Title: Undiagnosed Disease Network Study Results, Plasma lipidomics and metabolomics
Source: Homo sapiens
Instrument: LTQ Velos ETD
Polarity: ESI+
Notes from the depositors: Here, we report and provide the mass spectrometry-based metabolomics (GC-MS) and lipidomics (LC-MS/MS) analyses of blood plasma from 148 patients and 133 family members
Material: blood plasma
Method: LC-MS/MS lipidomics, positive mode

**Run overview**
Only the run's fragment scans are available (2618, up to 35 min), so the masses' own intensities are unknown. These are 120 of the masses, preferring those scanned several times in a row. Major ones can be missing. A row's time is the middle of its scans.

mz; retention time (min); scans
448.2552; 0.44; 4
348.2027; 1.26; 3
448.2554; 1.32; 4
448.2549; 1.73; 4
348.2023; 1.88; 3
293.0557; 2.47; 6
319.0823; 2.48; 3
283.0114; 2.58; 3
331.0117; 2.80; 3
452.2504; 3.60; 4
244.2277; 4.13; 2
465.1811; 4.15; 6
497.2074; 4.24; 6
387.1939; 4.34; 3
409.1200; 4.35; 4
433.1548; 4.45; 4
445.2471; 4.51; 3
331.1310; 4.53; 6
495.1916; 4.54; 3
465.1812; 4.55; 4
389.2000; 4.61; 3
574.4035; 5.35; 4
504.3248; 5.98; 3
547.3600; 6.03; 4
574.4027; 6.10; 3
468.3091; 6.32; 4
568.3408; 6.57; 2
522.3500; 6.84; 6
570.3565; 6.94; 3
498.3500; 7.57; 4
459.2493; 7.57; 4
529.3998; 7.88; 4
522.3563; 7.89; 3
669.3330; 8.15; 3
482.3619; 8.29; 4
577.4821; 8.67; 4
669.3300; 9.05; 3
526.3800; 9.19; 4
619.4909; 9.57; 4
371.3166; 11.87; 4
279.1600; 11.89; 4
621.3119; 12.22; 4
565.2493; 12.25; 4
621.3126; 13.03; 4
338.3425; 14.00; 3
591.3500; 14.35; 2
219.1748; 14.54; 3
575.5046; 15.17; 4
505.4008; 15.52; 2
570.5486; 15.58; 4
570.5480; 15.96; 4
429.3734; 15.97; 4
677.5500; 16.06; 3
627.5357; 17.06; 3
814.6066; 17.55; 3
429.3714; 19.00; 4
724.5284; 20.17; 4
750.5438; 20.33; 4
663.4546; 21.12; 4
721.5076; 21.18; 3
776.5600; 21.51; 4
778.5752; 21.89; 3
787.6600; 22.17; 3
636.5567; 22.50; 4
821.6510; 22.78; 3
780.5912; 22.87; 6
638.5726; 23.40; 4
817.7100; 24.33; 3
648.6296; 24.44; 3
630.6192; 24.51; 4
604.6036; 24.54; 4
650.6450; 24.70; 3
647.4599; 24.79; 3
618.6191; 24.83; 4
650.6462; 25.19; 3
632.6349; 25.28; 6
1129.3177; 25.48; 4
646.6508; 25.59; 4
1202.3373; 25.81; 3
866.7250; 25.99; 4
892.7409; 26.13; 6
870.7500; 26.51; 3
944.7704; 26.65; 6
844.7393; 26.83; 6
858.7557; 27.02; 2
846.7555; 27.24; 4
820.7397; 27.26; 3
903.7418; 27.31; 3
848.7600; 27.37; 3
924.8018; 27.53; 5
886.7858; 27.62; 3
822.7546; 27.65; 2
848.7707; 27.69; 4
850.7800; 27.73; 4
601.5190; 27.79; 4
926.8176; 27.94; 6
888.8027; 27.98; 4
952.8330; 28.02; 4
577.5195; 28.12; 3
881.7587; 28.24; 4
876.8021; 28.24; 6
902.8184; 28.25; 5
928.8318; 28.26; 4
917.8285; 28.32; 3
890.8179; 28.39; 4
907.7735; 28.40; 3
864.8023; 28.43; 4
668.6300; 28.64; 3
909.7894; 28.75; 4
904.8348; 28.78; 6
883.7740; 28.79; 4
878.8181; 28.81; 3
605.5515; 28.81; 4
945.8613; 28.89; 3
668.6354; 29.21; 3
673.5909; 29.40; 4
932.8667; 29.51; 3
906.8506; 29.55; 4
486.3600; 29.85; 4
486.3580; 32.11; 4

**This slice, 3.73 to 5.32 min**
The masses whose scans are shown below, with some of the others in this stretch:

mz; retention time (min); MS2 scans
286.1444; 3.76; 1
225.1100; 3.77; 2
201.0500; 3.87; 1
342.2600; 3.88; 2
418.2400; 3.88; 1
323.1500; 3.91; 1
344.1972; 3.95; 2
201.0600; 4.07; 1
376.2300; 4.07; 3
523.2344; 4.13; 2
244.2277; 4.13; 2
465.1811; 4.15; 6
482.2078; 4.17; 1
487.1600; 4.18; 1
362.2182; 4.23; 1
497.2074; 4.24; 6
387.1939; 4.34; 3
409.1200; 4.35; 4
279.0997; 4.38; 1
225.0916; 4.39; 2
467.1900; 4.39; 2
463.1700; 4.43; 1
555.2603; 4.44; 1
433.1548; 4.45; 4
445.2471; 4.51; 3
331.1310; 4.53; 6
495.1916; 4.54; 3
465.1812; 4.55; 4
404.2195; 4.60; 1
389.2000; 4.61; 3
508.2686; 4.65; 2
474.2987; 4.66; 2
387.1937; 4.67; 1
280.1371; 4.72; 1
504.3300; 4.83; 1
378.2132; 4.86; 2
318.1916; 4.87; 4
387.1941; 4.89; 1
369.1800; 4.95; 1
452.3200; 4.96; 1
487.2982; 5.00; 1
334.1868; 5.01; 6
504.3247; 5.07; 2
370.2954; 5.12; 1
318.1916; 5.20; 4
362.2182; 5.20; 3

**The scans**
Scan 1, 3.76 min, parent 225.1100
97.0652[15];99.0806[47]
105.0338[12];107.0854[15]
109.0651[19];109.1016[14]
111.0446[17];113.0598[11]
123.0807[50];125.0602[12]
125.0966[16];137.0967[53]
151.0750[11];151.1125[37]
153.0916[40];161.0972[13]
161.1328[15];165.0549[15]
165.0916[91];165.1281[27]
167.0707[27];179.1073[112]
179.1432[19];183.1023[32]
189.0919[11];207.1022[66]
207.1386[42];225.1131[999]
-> By mass alone: 125.0966 C8H13O+, 109.1016 C8H13+, 107.0854 C8H11+, 97.0652 C6H9O+.

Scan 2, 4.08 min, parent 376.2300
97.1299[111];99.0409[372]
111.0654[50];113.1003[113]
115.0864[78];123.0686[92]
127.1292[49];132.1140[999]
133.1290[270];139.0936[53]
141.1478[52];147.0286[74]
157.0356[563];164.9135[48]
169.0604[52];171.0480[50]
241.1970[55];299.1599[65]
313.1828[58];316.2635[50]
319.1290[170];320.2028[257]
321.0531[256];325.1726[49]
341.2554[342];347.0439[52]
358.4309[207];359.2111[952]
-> By mass alone: 169.0604 C7H9N2O3+, 132.1140 C5H14N3O+, 115.0864 C5H11N2O+.

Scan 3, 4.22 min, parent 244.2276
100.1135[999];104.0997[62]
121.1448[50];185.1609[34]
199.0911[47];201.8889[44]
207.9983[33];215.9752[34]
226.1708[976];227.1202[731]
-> Tentative composition C14H30NO2+. Much of the strong signal is not assigned to this ion.

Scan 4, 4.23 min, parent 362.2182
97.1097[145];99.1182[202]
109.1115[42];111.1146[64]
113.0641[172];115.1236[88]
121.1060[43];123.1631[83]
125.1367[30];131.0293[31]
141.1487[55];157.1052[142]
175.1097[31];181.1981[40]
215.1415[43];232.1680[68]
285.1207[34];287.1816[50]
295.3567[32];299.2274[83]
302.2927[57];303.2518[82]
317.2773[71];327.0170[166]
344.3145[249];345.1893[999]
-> Ion formula C17H32NO7+; adduct and structure open. A better scan would help confirm this.

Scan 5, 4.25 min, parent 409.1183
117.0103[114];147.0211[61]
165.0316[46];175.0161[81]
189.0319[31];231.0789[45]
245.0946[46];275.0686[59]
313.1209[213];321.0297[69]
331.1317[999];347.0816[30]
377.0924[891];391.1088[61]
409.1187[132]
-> Likely metal adduct ion.

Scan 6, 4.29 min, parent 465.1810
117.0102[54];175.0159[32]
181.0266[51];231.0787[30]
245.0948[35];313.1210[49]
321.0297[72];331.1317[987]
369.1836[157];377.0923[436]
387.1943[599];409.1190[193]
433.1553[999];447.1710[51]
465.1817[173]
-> Precursor loses CH4O to 433.1553, C4H8 to 409.1190. Formula candidates: C20H35O8P2+, score 0.60. Top candidate: [M+H]+ of C20H34O8P2. Assuming C20H35O8P2+: assigned product ions: 447.1710 C20H33O7P2+, 433.1553 C19H31O7P2+, 409.1190 C16H27O8P2+, 377.0923 C15H23O7P2+, 369.1836 C19H30O5P+, 321.0297 C11H15O7P2+, 313.1210 C15H22O5P+, 181.0266 C5H10O5P+.

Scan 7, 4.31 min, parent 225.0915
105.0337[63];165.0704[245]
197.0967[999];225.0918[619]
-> [M+H-H2O]+ of C15H14O3; best candidate, uncertain: methyl 2-hydroxy-2,2-diphenylacetate, COC(=O)C(O)(c1ccccc1)c1ccccc1.
Chance of each structure for C15H14O3 [M+H-H2O]+: methyl 2-hydroxy-2,2-diphenylacetate, COC(=O)C(O)(c1ccccc1)c1ccccc1 69% | other 31%
Assigned peaks: 225.0918: C15H13O2+ (precursor) | 197.0967: C14H13O+ loss of CO | 165.0704: C13H9+ loss of C2H4O2 | 105.0337: C7H5O+ loss of C8H8O

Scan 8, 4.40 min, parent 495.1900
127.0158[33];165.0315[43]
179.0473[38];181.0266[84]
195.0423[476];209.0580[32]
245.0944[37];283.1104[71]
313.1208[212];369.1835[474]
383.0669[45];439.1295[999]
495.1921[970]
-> Precursor loses C4H8 to 439.1295. Formula candidates: C21H37O9P2+, score 0.26.

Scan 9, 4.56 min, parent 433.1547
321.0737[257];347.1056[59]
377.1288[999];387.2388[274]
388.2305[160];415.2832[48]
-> Formula candidates: C20H25N4O5S+, score 0.09.

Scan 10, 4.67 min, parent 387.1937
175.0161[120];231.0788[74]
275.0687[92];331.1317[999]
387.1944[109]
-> Precursor loses C4H8 to 331.1317. Formula candidates: C19H32O6P+, score 0.55; C24H28NaO3+, score 0.09. Top candidate: [M+H]+ of C19H31O6P. Assuming C19H32O6P+: assigned ions: 331.1317 C15H24O6P+, 275.0687 C11H16O6P+, 231.0788 C10H16O4P+, 175.0161 C6H8O4P+.

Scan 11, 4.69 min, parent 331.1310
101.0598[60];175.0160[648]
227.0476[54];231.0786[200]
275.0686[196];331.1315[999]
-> Tentative composition C15H24O6P+.
Chance of each structure for C15H23O6P [M+H]+: CCCCOP(=O)(OCC1(CO)COC1)Oc1ccccc1 (in silico) 15% | other 85%
Assigned peaks: 331.1315: C15H24O6P+ (precursor) | 275.0686: C11H16O6P+ loss of C4H8 | 231.0786: C10H16O4P+ loss of C5H8O2 | 227.0476: C10H12O4P+ loss of C5H12O2 | 175.0160: C6H8O4P+ loss of C9H16O2 | 101.0598: C5H9O2+

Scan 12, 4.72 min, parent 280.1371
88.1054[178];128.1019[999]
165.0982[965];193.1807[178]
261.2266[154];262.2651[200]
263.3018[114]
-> Ion formula C15H22NO2S+; adduct and structure open. A better scan would help confirm this. Much of the strong signal is not assigned to this ion.

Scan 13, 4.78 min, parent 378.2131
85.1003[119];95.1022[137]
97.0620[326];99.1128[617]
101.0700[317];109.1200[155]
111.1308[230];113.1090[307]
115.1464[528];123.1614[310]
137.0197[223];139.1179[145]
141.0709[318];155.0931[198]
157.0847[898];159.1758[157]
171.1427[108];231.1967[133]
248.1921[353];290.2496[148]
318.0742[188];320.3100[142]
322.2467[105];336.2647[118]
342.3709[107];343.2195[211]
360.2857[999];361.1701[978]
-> By mass alone: 155.0931 C6H11N4O+, 141.0709 C11H9+.

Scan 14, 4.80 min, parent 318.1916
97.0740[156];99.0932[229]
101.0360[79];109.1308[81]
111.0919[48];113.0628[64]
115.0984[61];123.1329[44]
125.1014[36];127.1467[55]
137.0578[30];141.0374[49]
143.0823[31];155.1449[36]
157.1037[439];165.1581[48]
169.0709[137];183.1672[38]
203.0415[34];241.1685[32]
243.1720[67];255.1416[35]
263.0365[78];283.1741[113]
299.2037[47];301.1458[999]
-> Ion formula C15H28NO6+; adduct and structure open. A better scan would help confirm this. Much of the strong signal is not assigned to this ion.

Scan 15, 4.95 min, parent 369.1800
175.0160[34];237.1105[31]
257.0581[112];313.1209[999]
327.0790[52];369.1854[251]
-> Tentative composition C21H25N2O4+. A better scan would help confirm this.

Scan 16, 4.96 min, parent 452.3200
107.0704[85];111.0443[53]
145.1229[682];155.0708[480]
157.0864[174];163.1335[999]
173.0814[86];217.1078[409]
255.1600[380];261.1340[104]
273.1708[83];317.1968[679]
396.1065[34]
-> Likely Bis[2-(2-butoxyethoxy)ethyl] hexandioate, CCCCOCCOCCOC(=O)CCCCC(=O)OCCOCCOCCCC (C22H42O8, [M+NH4]+).
Chance of each structure for C22H42O8 [M+NH4]+: Bis[2-(2-butoxyethoxy)ethyl] hexandioate, CCCCOCCOCCOC(=O)CCCCC(=O)OCCOCCOCCCC 72% | bis[2-[2-(2-methylpropoxy)ethoxy]ethyl] hexanedioate, CC(C)COCCOCCOC(=O)CCCCC(=O)OCCOCCOCC(C)C 7% | bis[2-(2-butoxyethoxy)ethyl] 3-methylpentanedioate, CCCCOCCOCCOC(=O)CC(C)CC(=O)OCCOCCOCCCC 3% | other 18%
Assigned peaks: 217.1078: C10H17O5+ | 173.0814: C8H13O4+ | 163.1335: C8H19O3+ (piece *OCCOCCOCCCC) | 157.0864: C8H13O3+ | 155.0708: C8H11O3+ | 145.1229: C8H17O2+ (piece *CCOCCOCCCC) | 111.0443: C6H7O2+ | 107.0704: C4H11O3+

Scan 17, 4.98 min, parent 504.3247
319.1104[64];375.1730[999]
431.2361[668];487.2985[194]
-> Tentative composition C29H47NO4P+.
Chance of each structure for C29H43O4P [M+NH4]+: CC(C)(C)c1cc2c(c(C(C)(C)C)c1)OP(=O)(O)Oc1c(cc(C(C)(C)C)cc1C(C)(C)C)C2 47% | other 53%
Assigned peaks: 487.2985: C29H44O4P+ loss of NH3 | 431.2361: C25H36O4P+ loss of C4H11N | 375.1730: C21H28O4P+ loss of C8H19N | 319.1104: C17H20O4P+ loss of C12H27N

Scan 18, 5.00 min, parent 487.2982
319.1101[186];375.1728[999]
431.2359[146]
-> [M+H]+ of C29H43O4P; best candidate, uncertain: CC(C)(C)c1cc2c(c(C(C)(C)C)c1)OP(=O)(O)Oc1c(cc(C(C)(C)C)cc1C(C)(C)C)C2. Class: Organic phosphoric acids and derivatives.
Chance of each structure for C29H43O4P [M+H]+: CC(C)(C)c1cc2c(c(C(C)(C)C)c1)OP(=O)(O)Oc1c(cc(C(C)(C)C)cc1C(C)(C)C)C2 54% | CC(C)(C)c1ccc2c(C(C)(C)C)c1Cc1c(C(C)(C)C)ccc(c1C(C)(C)C)OP(=O)(O)O2 4% | COP1(=O)Oc2c(cc(C(C)(C)C)cc2C(C)(C)C)-c2cc(C(C)(C)C)cc(C(C)(C)C)c2O1 4% | CC(C)(C)c1cc2c(c(C(C)(C)C)c1)Cc1c(cc(C(C)(C)C)cc1C(C)(C)C)OP(=O)(O)O2 4% | other 34%
Assigned peaks: 431.2359: C25H36O4P+ loss of C4H8 | 375.1728: C21H28O4P+ loss of C8H16 | 319.1101: C17H20O4P+ loss of C12H24

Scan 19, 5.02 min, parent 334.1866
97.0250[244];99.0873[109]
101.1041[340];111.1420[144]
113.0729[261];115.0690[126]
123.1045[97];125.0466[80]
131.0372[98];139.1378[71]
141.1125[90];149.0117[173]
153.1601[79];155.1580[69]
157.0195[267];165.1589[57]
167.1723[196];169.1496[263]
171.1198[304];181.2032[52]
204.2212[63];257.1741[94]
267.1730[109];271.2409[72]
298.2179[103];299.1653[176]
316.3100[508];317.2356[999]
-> Ion formula C15H28NO7+; adduct and structure open. A better scan would help confirm this. Much of the strong signal is not assigned to this ion.

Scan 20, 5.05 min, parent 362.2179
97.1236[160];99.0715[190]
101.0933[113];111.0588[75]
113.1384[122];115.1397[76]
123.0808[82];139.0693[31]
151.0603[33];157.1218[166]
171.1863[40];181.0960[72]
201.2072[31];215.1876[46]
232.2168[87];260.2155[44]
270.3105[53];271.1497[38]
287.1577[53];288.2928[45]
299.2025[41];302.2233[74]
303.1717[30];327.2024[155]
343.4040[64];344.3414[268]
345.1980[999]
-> Ion formula C17H32NO7+; adduct and structure open. A better scan would help confirm this. Much of the strong signal is not assigned to this ion.

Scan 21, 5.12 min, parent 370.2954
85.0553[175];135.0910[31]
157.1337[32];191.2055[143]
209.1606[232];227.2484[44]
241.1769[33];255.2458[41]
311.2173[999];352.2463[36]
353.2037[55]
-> Tentative composition C21H40NO4+. Much of the strong signal is not assigned to this ion.

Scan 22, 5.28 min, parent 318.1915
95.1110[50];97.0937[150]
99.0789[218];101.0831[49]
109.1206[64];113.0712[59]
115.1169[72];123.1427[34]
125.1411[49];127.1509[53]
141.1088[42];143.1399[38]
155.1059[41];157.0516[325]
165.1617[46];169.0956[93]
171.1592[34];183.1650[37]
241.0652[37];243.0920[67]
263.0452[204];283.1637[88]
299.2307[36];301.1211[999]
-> Ion formula C15H28NO6+; adduct and structure open. A better scan would help confirm this. Much of the strong signal is not assigned to this ion.

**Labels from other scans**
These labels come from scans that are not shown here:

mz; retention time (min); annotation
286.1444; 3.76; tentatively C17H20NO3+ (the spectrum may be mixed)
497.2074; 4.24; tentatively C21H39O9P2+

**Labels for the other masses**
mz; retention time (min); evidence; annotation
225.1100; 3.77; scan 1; unknown
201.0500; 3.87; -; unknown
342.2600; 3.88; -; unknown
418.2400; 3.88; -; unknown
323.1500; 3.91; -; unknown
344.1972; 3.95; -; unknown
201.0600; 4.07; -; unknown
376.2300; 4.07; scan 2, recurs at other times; unknown (perhaps background, or a peak's tail)
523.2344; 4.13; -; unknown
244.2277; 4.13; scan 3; tentatively C14H30NO2+ (the spectrum may be mixed)
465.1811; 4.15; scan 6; unknown
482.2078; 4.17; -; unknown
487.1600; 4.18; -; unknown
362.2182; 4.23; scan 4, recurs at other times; probably C17H32NO7+ (perhaps background, or a peak's tail)
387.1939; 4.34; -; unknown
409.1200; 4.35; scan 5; probably a metal adduct ion
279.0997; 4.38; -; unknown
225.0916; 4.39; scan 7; tentatively methyl 2-hydroxy-2,2-diphenylacetate, C15H14O3 [M+H-H2O]+
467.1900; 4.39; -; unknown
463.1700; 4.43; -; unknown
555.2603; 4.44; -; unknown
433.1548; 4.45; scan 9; unknown
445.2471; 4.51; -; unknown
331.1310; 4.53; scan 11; tentatively C15H24O6P+
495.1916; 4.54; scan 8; unknown
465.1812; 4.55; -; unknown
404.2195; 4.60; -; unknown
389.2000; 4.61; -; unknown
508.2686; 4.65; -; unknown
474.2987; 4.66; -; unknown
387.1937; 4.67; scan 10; unknown
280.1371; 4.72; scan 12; probably C15H22NO2S+ (the spectrum may be mixed)
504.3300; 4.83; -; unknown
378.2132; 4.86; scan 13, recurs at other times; unknown (perhaps background, or a peak's tail)
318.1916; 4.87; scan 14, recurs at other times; probably C15H28NO6+ (the spectrum may be mixed) (perhaps background, or a peak's tail)
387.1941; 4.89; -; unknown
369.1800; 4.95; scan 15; tentatively C21H25N2O4+
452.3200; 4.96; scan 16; likely Bis[2-(2-butoxyethoxy)ethyl] hexandioate, C22H42O8 [M+NH4]+, usually a lab contaminant
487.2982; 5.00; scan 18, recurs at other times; tentatively CC(C)(C)c1cc2c(c(C(C)(C)C)c1)OP(=O)(O)Oc1c(cc(C(C)(C)C)cc1C(C)(C)C)C2, C29H43O4P [M+H]+, usually a lab contaminant (perhaps background, or a peak's tail)
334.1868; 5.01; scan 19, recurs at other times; probably C15H28NO7+ (the spectrum may be mixed) (perhaps background, or a peak's tail)
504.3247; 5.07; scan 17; tentatively C29H47NO4P+
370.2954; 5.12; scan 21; tentatively C21H40NO4+ (the spectrum may be mixed)
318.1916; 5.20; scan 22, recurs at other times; probably C15H28NO6+ (the spectrum may be mixed) (perhaps background, or a peak's tail)
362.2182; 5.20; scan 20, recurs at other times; probably C17H32NO7+ (the spectrum may be mixed) (perhaps background, or a peak's tail)